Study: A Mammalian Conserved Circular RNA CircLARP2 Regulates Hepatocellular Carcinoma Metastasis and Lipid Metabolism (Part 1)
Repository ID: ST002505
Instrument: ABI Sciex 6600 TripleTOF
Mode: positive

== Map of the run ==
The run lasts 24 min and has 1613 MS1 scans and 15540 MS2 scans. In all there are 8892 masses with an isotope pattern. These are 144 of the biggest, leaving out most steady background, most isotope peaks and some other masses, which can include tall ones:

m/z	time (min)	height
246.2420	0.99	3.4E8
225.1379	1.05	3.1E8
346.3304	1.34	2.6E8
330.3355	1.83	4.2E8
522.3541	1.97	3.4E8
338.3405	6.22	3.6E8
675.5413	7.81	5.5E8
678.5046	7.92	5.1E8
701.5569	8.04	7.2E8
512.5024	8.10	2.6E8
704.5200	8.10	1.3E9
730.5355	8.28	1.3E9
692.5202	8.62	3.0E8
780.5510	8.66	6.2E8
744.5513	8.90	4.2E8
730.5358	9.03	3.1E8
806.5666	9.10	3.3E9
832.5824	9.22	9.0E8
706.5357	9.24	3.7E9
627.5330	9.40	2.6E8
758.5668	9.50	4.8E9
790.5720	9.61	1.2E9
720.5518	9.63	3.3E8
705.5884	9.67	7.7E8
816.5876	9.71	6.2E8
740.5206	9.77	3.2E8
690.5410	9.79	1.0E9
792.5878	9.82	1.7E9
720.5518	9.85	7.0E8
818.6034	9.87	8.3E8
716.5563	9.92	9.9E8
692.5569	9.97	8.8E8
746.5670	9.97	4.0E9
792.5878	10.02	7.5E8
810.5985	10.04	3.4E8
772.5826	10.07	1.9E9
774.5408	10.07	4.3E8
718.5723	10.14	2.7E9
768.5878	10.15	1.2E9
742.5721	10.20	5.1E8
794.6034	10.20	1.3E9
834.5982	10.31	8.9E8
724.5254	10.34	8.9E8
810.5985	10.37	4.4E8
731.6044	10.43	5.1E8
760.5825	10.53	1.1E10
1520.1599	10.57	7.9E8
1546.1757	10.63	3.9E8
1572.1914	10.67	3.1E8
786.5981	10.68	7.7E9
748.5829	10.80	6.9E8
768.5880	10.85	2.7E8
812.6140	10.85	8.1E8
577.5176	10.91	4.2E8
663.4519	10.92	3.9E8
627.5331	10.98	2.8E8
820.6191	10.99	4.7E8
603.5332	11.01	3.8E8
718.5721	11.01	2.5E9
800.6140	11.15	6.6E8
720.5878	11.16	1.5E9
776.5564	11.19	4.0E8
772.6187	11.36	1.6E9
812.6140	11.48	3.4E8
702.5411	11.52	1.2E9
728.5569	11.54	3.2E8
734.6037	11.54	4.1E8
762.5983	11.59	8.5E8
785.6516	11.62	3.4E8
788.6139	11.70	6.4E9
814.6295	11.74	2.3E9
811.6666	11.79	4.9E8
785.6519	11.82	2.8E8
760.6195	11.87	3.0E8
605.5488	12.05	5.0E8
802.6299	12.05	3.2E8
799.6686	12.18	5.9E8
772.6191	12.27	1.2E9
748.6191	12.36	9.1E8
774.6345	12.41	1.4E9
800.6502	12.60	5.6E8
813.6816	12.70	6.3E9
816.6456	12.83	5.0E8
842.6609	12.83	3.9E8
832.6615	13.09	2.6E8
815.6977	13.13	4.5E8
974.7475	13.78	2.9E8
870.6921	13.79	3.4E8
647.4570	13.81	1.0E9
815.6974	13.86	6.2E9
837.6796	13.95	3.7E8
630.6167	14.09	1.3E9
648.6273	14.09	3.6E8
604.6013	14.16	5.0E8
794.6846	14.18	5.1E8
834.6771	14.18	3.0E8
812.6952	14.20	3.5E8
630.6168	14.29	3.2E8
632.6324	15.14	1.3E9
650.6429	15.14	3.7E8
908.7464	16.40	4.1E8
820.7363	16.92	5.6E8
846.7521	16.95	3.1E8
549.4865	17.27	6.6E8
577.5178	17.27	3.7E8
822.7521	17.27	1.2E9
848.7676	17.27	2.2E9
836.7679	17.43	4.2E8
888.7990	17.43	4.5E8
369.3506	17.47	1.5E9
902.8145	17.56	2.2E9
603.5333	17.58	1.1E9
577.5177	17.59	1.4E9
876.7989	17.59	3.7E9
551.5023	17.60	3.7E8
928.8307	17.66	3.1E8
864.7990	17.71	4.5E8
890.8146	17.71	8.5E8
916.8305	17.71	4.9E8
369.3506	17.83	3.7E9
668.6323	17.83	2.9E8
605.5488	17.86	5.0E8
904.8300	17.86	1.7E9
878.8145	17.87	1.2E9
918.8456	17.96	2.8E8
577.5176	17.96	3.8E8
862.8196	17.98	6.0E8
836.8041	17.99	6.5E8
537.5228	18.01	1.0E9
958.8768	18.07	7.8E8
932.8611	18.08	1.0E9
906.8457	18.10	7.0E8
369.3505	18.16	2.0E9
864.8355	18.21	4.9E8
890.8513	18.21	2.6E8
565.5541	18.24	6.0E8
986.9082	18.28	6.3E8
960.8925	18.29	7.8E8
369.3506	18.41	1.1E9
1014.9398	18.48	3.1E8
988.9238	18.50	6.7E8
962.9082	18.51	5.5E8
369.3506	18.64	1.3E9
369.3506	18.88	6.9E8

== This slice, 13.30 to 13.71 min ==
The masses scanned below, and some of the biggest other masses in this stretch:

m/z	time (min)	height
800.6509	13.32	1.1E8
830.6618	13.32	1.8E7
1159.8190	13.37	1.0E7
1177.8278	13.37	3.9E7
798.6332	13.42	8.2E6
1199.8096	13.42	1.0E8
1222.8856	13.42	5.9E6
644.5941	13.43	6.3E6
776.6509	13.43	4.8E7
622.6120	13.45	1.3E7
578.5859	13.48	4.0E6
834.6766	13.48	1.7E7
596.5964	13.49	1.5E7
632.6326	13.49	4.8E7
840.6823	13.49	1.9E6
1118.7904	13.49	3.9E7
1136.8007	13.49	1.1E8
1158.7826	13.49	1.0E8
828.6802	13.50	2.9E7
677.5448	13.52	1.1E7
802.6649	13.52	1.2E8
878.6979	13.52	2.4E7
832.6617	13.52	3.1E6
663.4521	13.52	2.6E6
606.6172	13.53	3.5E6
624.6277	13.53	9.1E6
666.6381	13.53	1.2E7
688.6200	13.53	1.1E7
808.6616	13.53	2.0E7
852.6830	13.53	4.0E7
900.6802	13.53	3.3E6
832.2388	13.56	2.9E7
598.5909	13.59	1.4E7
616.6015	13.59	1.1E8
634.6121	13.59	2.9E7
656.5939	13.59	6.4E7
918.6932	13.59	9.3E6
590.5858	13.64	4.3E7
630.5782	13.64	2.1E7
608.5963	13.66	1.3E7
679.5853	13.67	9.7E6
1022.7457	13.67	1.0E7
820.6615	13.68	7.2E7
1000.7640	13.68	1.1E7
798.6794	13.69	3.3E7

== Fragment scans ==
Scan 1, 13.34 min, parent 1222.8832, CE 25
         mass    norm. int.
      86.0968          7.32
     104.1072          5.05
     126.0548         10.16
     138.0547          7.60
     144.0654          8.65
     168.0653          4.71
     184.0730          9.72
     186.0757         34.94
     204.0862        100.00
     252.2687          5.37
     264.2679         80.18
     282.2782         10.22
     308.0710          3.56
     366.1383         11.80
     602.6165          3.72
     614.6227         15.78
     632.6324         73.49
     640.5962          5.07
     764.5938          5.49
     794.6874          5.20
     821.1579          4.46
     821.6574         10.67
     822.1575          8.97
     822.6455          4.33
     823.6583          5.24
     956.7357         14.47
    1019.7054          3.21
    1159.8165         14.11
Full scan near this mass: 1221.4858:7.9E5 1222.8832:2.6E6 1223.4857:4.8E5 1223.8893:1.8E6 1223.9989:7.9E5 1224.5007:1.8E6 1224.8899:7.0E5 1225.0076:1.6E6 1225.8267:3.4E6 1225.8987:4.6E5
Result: [M+NH4]+ of C64H120N2O18; a weak lead is CCCCCCCCCCCCCC=CC(O)C(COC1OC(CO)C(OC2OC(CO)C(O)C(OC3OC(CO)C(O)C(O)C3NC(C)=O)C2O)C(O)C1O)NC(=O)CCCCCCCCCCCCCCCCCCCCCCCCC or something close to it.
Peaks: 1159.8165 C62H115N2O17+; 956.7357 C49H102N3O14+; 822.6455 C48H88NO9+; 794.6874 C48H92NO7+; 264.2679 C18H34N+; 252.2687 C17H34N+; 204.0862 C8H14NO5+; 186.0757 C8H12NO4+; 168.0653 C8H10NO3+; 144.0654 C6H10NO3+; 138.0547 C7H8NO2+; 126.0548 C6H8NO2+; 104.1072 C5H14NO+; 86.0968 C5H12N+

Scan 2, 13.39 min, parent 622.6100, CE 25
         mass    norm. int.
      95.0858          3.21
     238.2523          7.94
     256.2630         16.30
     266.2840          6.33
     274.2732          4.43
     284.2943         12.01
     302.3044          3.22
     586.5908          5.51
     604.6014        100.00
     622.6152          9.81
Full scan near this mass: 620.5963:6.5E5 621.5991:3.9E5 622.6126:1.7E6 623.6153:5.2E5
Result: Likely formula C40H79NO3 ([M+H]+, ion C40H80NO3+).
Peaks: 622.6152 precursor; 604.6014 C40H78NO2+ (H2O lost); 586.5908 C40H76NO+ (2 H2O lost); 284.2943 C18H38NO+; 274.2732 C16H36NO2+; 266.2840 C18H36N+; 256.2630 C16H34NO+; 238.2523 C16H32N+

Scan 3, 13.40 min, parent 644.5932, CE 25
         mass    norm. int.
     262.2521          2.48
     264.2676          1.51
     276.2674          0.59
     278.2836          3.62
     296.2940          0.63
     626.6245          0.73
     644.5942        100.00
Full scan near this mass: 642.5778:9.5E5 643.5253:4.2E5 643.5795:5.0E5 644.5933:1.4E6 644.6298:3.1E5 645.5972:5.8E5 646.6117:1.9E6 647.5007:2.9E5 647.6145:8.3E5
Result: Elutes with scan 2, and the two masses fit one molecule, C40H79NO3, as [M+H]+ there and [M+Na]+ here. [M+Na]+ of Cer 40:1;O2, C40H79NO3. This ion alone may not settle the call.
Peaks: 644.5942 precursor; 296.2940 C19H38NO+; 278.2836 C19H36N+; 262.2521 C18H32N+

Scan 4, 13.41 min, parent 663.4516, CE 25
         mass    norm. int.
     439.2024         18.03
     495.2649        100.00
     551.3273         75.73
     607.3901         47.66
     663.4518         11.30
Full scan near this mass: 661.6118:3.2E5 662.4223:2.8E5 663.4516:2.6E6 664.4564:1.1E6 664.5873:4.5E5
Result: Level 2: Tris(2,4-di-tert-butylphenyl)phosphate | C42H63O4P | [M+H]+ | CC(C)(C)c1ccc(OP(=O)(Oc2ccc(C(C)(C)C)cc2C(C)(C)C)Oc2ccc(C(C)(C)C)cc2C(C)(C)C)c(C(C)(C)C)c1.
Peaks: 663.4518 precursor; 607.3901 C38H56O4P+ (C4H8 lost); 551.3273 C34H48O4P+; 495.2649 C30H40O4P+; 439.2024 C26H32O4P+

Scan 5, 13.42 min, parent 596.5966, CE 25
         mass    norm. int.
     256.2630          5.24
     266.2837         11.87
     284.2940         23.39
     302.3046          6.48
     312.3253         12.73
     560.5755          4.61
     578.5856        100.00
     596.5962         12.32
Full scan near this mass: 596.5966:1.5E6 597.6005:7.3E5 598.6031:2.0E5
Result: [M+H]+ of Cer 38:0;O2, C38H77NO3; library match, given at the level the spectrum supports.
Peaks: 596.5962 precursor; 578.5856 C38H76NO2+ (H2O lost); 560.5755 C38H74NO+ (2 H2O lost); 312.3253 C20H42NO+; 302.3046 C18H40NO2+; 284.2940 C18H38NO+; 266.2837 C18H36N+; 256.2630 C16H34NO+

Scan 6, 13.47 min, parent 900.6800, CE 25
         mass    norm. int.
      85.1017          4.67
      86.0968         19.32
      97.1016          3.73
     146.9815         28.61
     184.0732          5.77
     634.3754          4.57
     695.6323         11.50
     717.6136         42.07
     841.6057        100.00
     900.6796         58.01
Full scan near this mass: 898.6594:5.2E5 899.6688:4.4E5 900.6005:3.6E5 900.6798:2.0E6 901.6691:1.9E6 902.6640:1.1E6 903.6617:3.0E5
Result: Likely formula C52H96NO7P ([M+Na]+, ion C52H96NNaO7P+). Likely class: Glycerophospholipids.
Peaks: 900.6796 precursor; 841.6057 C49H87NaO7P+ (C3H9N lost); 146.9815 C2H5NaO4P+; 86.0968 C5H12N+; 85.1017 C6H13+

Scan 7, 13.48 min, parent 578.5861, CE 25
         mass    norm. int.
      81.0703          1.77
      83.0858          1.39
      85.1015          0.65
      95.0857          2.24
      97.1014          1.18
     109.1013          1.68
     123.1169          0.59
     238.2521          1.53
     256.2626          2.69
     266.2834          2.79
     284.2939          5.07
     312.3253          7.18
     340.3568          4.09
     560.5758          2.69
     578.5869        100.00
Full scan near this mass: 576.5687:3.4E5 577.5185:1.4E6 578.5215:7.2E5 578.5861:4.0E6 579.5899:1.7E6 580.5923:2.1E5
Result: Comes out with scan 5, and the two masses fit one molecule, C38H77NO3, as [M+H]+ there and [M+H-H2O]+ here. The ion is then C38H76NO2+.
Peaks: 578.5869 precursor; 560.5758 C38H74NO+ (H2O lost); 340.3568 C22H46NO+; 312.3253 C20H42NO+; 284.2939 C18H38NO+; 266.2834 C18H36N+; 256.2626 C16H34NO+; 238.2521 C16H32N+; 123.1169 C9H15+; 109.1013 C8H13+; 97.1014 C7H13+; 95.0857 C7H11+; 85.1015 C6H13+; 83.0858 C6H11+; 81.0703 C6H9+

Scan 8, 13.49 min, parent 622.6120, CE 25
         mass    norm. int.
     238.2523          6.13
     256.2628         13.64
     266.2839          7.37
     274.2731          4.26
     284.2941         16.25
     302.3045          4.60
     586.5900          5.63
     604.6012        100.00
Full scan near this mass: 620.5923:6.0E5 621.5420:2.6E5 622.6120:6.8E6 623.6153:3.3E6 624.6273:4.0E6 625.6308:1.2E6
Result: Elutes with scan 3, and together they fit one molecule, C40H79NO3, as [M+Na]+ there and [M+H]+ here. That would make the ion C40H80NO3+.
Peaks: 604.6012 C40H78NO2+ (H2O lost); 302.3045 C18H40NO2+; 284.2941 C18H38NO+; 266.2839 C18H36N+; 256.2628 C16H34NO+; 238.2523 C16H32N+

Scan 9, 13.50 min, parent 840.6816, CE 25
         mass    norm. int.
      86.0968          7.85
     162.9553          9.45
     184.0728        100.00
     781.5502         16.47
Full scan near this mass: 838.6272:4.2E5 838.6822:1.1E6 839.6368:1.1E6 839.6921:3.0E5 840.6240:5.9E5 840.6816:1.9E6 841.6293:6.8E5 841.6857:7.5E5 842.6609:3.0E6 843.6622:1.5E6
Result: The ion is best explained as C49H95NO7P+.
Peaks: 184.0728 C5H15NO4P+; 86.0968 C5H12N+

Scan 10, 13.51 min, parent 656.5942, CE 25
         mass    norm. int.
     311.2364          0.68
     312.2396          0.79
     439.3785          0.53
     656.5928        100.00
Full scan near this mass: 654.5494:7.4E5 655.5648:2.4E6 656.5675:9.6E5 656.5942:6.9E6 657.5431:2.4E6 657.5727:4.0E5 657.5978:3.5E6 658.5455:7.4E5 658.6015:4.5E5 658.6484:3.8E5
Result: The ion is C41H79NNaO3+. This ion alone may not settle the call.

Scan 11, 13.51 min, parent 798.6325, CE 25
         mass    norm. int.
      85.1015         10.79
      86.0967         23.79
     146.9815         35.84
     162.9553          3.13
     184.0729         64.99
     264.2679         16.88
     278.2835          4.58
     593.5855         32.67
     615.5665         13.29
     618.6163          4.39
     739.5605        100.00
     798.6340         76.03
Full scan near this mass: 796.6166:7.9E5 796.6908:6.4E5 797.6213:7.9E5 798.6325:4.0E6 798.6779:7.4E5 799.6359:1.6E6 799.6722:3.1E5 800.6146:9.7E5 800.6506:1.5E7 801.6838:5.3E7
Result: Likely formula C44H90NO7P ([M+Na]+, ion C44H90NNaO7P+).
Peaks: 798.6340 precursor; 739.5605 C41H81NaO7P+ (C3H9N lost); 618.6163 C39H81NNaO2+; 593.5855 C39H77O3+; 278.2835 C19H36N+; 264.2679 C18H34N+; 146.9815 C2H5NaO4P+; 86.0967 C5H12N+; 85.1015 C6H13+

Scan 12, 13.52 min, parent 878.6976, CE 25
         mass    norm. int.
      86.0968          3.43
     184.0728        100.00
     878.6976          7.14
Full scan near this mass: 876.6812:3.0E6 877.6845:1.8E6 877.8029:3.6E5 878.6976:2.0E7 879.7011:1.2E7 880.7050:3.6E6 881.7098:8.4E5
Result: Appears at about the same time as scan 6, and together they fit one molecule, C52H96NO7P, as [M+Na]+ there and [M+H]+ here. [M+H]+ of PC O-44:5, C52H96NO7P.
Peaks: 878.6976 precursor; 184.0728 C5H15NO4P+

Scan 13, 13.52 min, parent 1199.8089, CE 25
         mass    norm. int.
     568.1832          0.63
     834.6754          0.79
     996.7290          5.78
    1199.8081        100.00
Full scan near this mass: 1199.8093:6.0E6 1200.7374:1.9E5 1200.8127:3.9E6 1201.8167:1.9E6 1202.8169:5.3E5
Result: [M+Na]+ of C62H116N2O18; a weak lead is CCCCCCCCCCCCCC=CC(O)C(COC1OC(CO)C(OC2OC(CO)C(O)C(OC3OC(CO)C(O)C(O)C3NC(C)=O)C2O)C(O)C1O)NC(=O)CCCCCCCCCCCCCCCCCCCCCCC or something close to it.

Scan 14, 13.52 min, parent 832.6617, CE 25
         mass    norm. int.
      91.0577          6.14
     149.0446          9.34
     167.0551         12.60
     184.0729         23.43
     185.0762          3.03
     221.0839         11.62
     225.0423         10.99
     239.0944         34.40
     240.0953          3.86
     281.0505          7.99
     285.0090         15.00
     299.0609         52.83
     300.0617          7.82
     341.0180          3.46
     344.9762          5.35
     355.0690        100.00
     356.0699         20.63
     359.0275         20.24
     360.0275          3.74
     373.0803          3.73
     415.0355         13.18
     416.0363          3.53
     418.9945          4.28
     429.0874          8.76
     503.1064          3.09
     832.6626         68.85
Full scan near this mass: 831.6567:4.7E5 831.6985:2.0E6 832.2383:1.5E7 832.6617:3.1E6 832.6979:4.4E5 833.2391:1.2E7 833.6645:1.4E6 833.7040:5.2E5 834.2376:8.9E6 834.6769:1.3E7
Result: Likely siloxane background ion. The spectrum may be mixed.

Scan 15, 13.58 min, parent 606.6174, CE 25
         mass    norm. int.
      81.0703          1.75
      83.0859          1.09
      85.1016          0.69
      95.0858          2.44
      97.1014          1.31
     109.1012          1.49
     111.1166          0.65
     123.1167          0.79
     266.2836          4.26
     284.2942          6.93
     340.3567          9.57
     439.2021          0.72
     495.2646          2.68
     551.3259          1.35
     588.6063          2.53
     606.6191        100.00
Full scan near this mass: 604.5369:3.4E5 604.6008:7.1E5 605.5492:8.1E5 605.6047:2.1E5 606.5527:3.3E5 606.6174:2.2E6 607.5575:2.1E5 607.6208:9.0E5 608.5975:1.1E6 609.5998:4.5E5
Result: The ion is C40H80NO2+.
Peaks: 606.6191 precursor; 588.6063 C40H78NO+ (H2O lost); 340.3567 C22H46NO+; 284.2942 C18H38NO+; 266.2836 C18H36N+; 123.1167 C9H15+; 111.1166 C8H15+; 109.1012 C8H13+; 97.1014 C7H13+; 95.0858 C7H11+; 85.1016 C6H13+; 83.0859 C6H11+; 81.0703 C6H9+

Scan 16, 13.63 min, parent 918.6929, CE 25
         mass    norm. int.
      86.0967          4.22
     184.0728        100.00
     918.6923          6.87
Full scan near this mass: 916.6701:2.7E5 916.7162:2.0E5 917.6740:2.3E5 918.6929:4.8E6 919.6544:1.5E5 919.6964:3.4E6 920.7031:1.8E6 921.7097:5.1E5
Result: [M+H]+ of PC 46:6, C54H96NO8P (rule-based lipid annotation).
Peaks: 918.6923 precursor; 184.0728 C5H15NO4P+; 86.0967 C5H12N+

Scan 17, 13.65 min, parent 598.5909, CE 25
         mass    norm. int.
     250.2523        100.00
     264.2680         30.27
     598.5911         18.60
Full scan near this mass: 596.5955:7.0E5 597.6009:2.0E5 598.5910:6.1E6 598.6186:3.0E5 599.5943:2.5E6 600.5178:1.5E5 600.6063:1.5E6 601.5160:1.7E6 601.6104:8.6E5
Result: The ion is C41H76NO+.
Peaks: 598.5911 precursor; 264.2680 C18H34N+; 250.2523 C17H32N+

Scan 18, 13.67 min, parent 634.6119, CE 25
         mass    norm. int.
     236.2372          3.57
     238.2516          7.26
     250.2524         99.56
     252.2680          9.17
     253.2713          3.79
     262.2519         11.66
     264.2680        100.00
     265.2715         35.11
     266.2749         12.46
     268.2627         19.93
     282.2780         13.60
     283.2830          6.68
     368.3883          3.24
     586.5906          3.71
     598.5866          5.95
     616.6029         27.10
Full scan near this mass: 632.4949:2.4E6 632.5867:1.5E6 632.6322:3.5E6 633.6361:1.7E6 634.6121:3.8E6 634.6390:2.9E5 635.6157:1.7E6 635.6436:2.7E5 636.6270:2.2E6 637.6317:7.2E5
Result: ceramide; Cer 41:2;O2; C41H79NO3; [M+H]+.
Peaks: 616.6029 C41H78NO2+ (H2O lost); 268.2627 C17H34NO+; 264.2680 C18H34N+; 252.2680 C17H34N+; 250.2524 C17H32N+

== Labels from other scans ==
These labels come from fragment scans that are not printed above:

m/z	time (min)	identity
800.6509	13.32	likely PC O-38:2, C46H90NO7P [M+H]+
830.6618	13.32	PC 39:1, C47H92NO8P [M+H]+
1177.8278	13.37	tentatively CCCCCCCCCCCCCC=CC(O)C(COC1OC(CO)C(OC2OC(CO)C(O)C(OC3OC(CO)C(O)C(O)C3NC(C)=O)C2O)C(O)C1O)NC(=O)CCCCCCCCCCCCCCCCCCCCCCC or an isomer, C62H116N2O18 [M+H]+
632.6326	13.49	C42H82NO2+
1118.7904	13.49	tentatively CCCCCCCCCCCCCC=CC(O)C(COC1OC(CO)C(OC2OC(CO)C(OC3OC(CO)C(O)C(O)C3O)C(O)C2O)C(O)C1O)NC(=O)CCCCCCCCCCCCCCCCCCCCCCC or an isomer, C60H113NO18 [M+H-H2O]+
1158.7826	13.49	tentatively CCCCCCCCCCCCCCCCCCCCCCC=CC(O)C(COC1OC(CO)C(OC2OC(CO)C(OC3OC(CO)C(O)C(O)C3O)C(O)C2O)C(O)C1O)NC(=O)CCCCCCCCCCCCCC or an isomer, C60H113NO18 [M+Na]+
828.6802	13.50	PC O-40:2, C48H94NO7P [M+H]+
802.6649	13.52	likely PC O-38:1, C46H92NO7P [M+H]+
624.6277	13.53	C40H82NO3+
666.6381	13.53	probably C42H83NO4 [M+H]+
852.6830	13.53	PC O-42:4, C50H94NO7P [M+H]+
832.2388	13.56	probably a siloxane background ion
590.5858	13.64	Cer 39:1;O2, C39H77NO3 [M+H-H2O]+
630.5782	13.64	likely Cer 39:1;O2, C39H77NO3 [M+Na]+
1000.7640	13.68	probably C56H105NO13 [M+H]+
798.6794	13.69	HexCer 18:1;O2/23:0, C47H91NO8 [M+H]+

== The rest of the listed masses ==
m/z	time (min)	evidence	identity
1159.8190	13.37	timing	probably [M+H-H2O]+ of the molecule that gives 1177.8278 (C62H116N2O18)
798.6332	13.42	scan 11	probably C44H90NO7P [M+Na]+
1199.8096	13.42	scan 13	tentatively CCCCCCCCCCCCCC=CC(O)C(COC1OC(CO)C(OC2OC(CO)C(O)C(OC3OC(CO)C(O)C(O)C3NC(C)=O)C2O)C(O)C1O)NC(=O)CCCCCCCCCCCCCCCCCCCCCCC or an isomer, C62H116N2O18 [M+Na]+
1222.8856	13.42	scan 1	tentatively CCCCCCCCCCCCCC=CC(O)C(COC1OC(CO)C(OC2OC(CO)C(O)C(OC3OC(CO)C(O)C(O)C3NC(C)=O)C2O)C(O)C1O)NC(=O)CCCCCCCCCCCCCCCCCCCCCCCCC or an isomer, C64H120N2O18 [M+NH4]+
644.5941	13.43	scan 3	likely Cer 40:1;O2, C40H79NO3 [M+Na]+
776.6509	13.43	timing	probably [M+H]+ of the molecule that gives 798.6332 (C44H90NO7P)
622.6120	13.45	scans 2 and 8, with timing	probably [M+H]+ of the molecule that gives 644.5941 (likely Cer 40:1;O2)
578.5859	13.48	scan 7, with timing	probably [M+H-H2O]+ of the molecule that gives 596.5964 (putatively Cer 38:0;O2)
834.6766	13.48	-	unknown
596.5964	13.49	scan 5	putatively Cer 38:0;O2, C38H77NO3 [M+H]+
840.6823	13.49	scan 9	C49H95NO7P+
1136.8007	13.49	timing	probably [M+H]+ of the molecule that gives 1158.7826 (C60H113NO18)
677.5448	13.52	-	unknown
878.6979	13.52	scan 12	PC O-44:5, C52H96NO7P [M+H]+
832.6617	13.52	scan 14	probably a siloxane background ion
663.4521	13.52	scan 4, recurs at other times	putatively Tris(2,4-di-tert-butylphenyl)phosphate, C42H63O4P [M+H]+, usually a lab contaminant (perhaps background, or a peak's tail)
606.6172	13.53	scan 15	C40H80NO2+
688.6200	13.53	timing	probably [M+Na]+ of the molecule that gives 666.6381 (C42H83NO4)
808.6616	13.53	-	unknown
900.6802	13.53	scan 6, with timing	probably [M+Na]+ of the molecule that gives 878.6979 (PC O-44:5)
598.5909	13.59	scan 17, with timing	probably [M+H-2H2O]+ of the molecule that gives 634.6121 (Cer 41:2;O2)
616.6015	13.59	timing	probably [M+H-H2O]+ of the molecule that gives 634.6121 (Cer 41:2;O2)
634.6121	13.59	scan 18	Cer 41:2;O2, C41H79NO3 [M+H]+
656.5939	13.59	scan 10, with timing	probably [M+Na]+ of the molecule that gives 634.6121 (Cer 41:2;O2)
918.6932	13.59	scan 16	PC 46:6, C54H96NO8P [M+H]+
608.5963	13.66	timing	probably [M+H]+ of the molecule that gives 630.5782 (likely Cer 39:1;O2)
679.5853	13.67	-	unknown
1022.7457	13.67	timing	probably [M+Na]+ of the molecule that gives 1000.7640 (C56H105NO13)
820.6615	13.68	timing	probably [M+Na]+ of the molecule that gives 798.6794 (HexCer 18:1;O2/23:0)

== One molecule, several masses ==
- At 13.37 min, 2 masses probably come from one molecule, tentatively CCCCCCCCCCCCCC=CC(O)C(COC1OC(CO)C(OC2OC(CO)C(O)C(OC3OC(CO)C(O)C(O)C3NC(C)=O)C2O)C(O)C1O)NC(=O)CCCCCCCCCCCCCCCCCCCCCCC or an isomer (C62H116N2O18): 1177.8278 [M+H]+ and 1159.8190 [M+H-H2O]+.
- At 13.42 min, 2 masses probably come from one molecule, C44H90NO7P: 798.6332 [M+Na]+ and 776.6509 [M+H]+.
- At 13.43 min, 2 masses probably come from one molecule, likely Cer 40:1;O2 (C40H79NO3): 644.5941 [M+Na]+ and 622.6120 [M+H]+.
- At 13.49 min, 2 masses probably come from one molecule, putatively Cer 38:0;O2 (C38H77NO3): 596.5964 [M+H]+ and 578.5859 [M+H-H2O]+.
- At 13.49 min, 2 masses probably come from one molecule, tentatively CCCCCCCCCCCCCCCCCCCCCCC=CC(O)C(COC1OC(CO)C(OC2OC(CO)C(OC3OC(CO)C(O)C(O)C3O)C(O)C2O)C(O)C1O)NC(=O)CCCCCCCCCCCCCC or an isomer (C60H113NO18): 1158.7826 [M+Na]+ and 1136.8007 [M+H]+.
- At 13.52 min, 2 masses probably come from one molecule, PC O-44:5 (C52H96NO7P): 878.6979 [M+H]+ and 900.6802 [M+Na]+.
- At 13.53 min, 2 masses probably come from one molecule, C42H83NO4: 666.6381 [M+H]+ and 688.6200 [M+Na]+.
- At 13.59 min, 4 masses probably come from one molecule, Cer 41:2;O2 (C41H79NO3): 634.6121 [M+H]+, 656.5939 [M+Na]+, 616.6015 [M+H-H2O]+ and 598.5909 [M+H-2H2O]+.
- At 13.64 min, 2 masses probably come from one molecule, likely Cer 39:1;O2 (C39H77NO3): 630.5782 [M+Na]+ and 608.5963 [M+H]+.
- At 13.68 min, 2 masses probably come from one molecule, C56H105NO13: 1000.7640 [M+H]+ and 1022.7457 [M+Na]+.
- At 13.69 min, 2 masses probably come from one molecule, HexCer 18:1;O2/23:0 (C47H91NO8): 798.6794 [M+H]+ and 820.6615 [M+Na]+.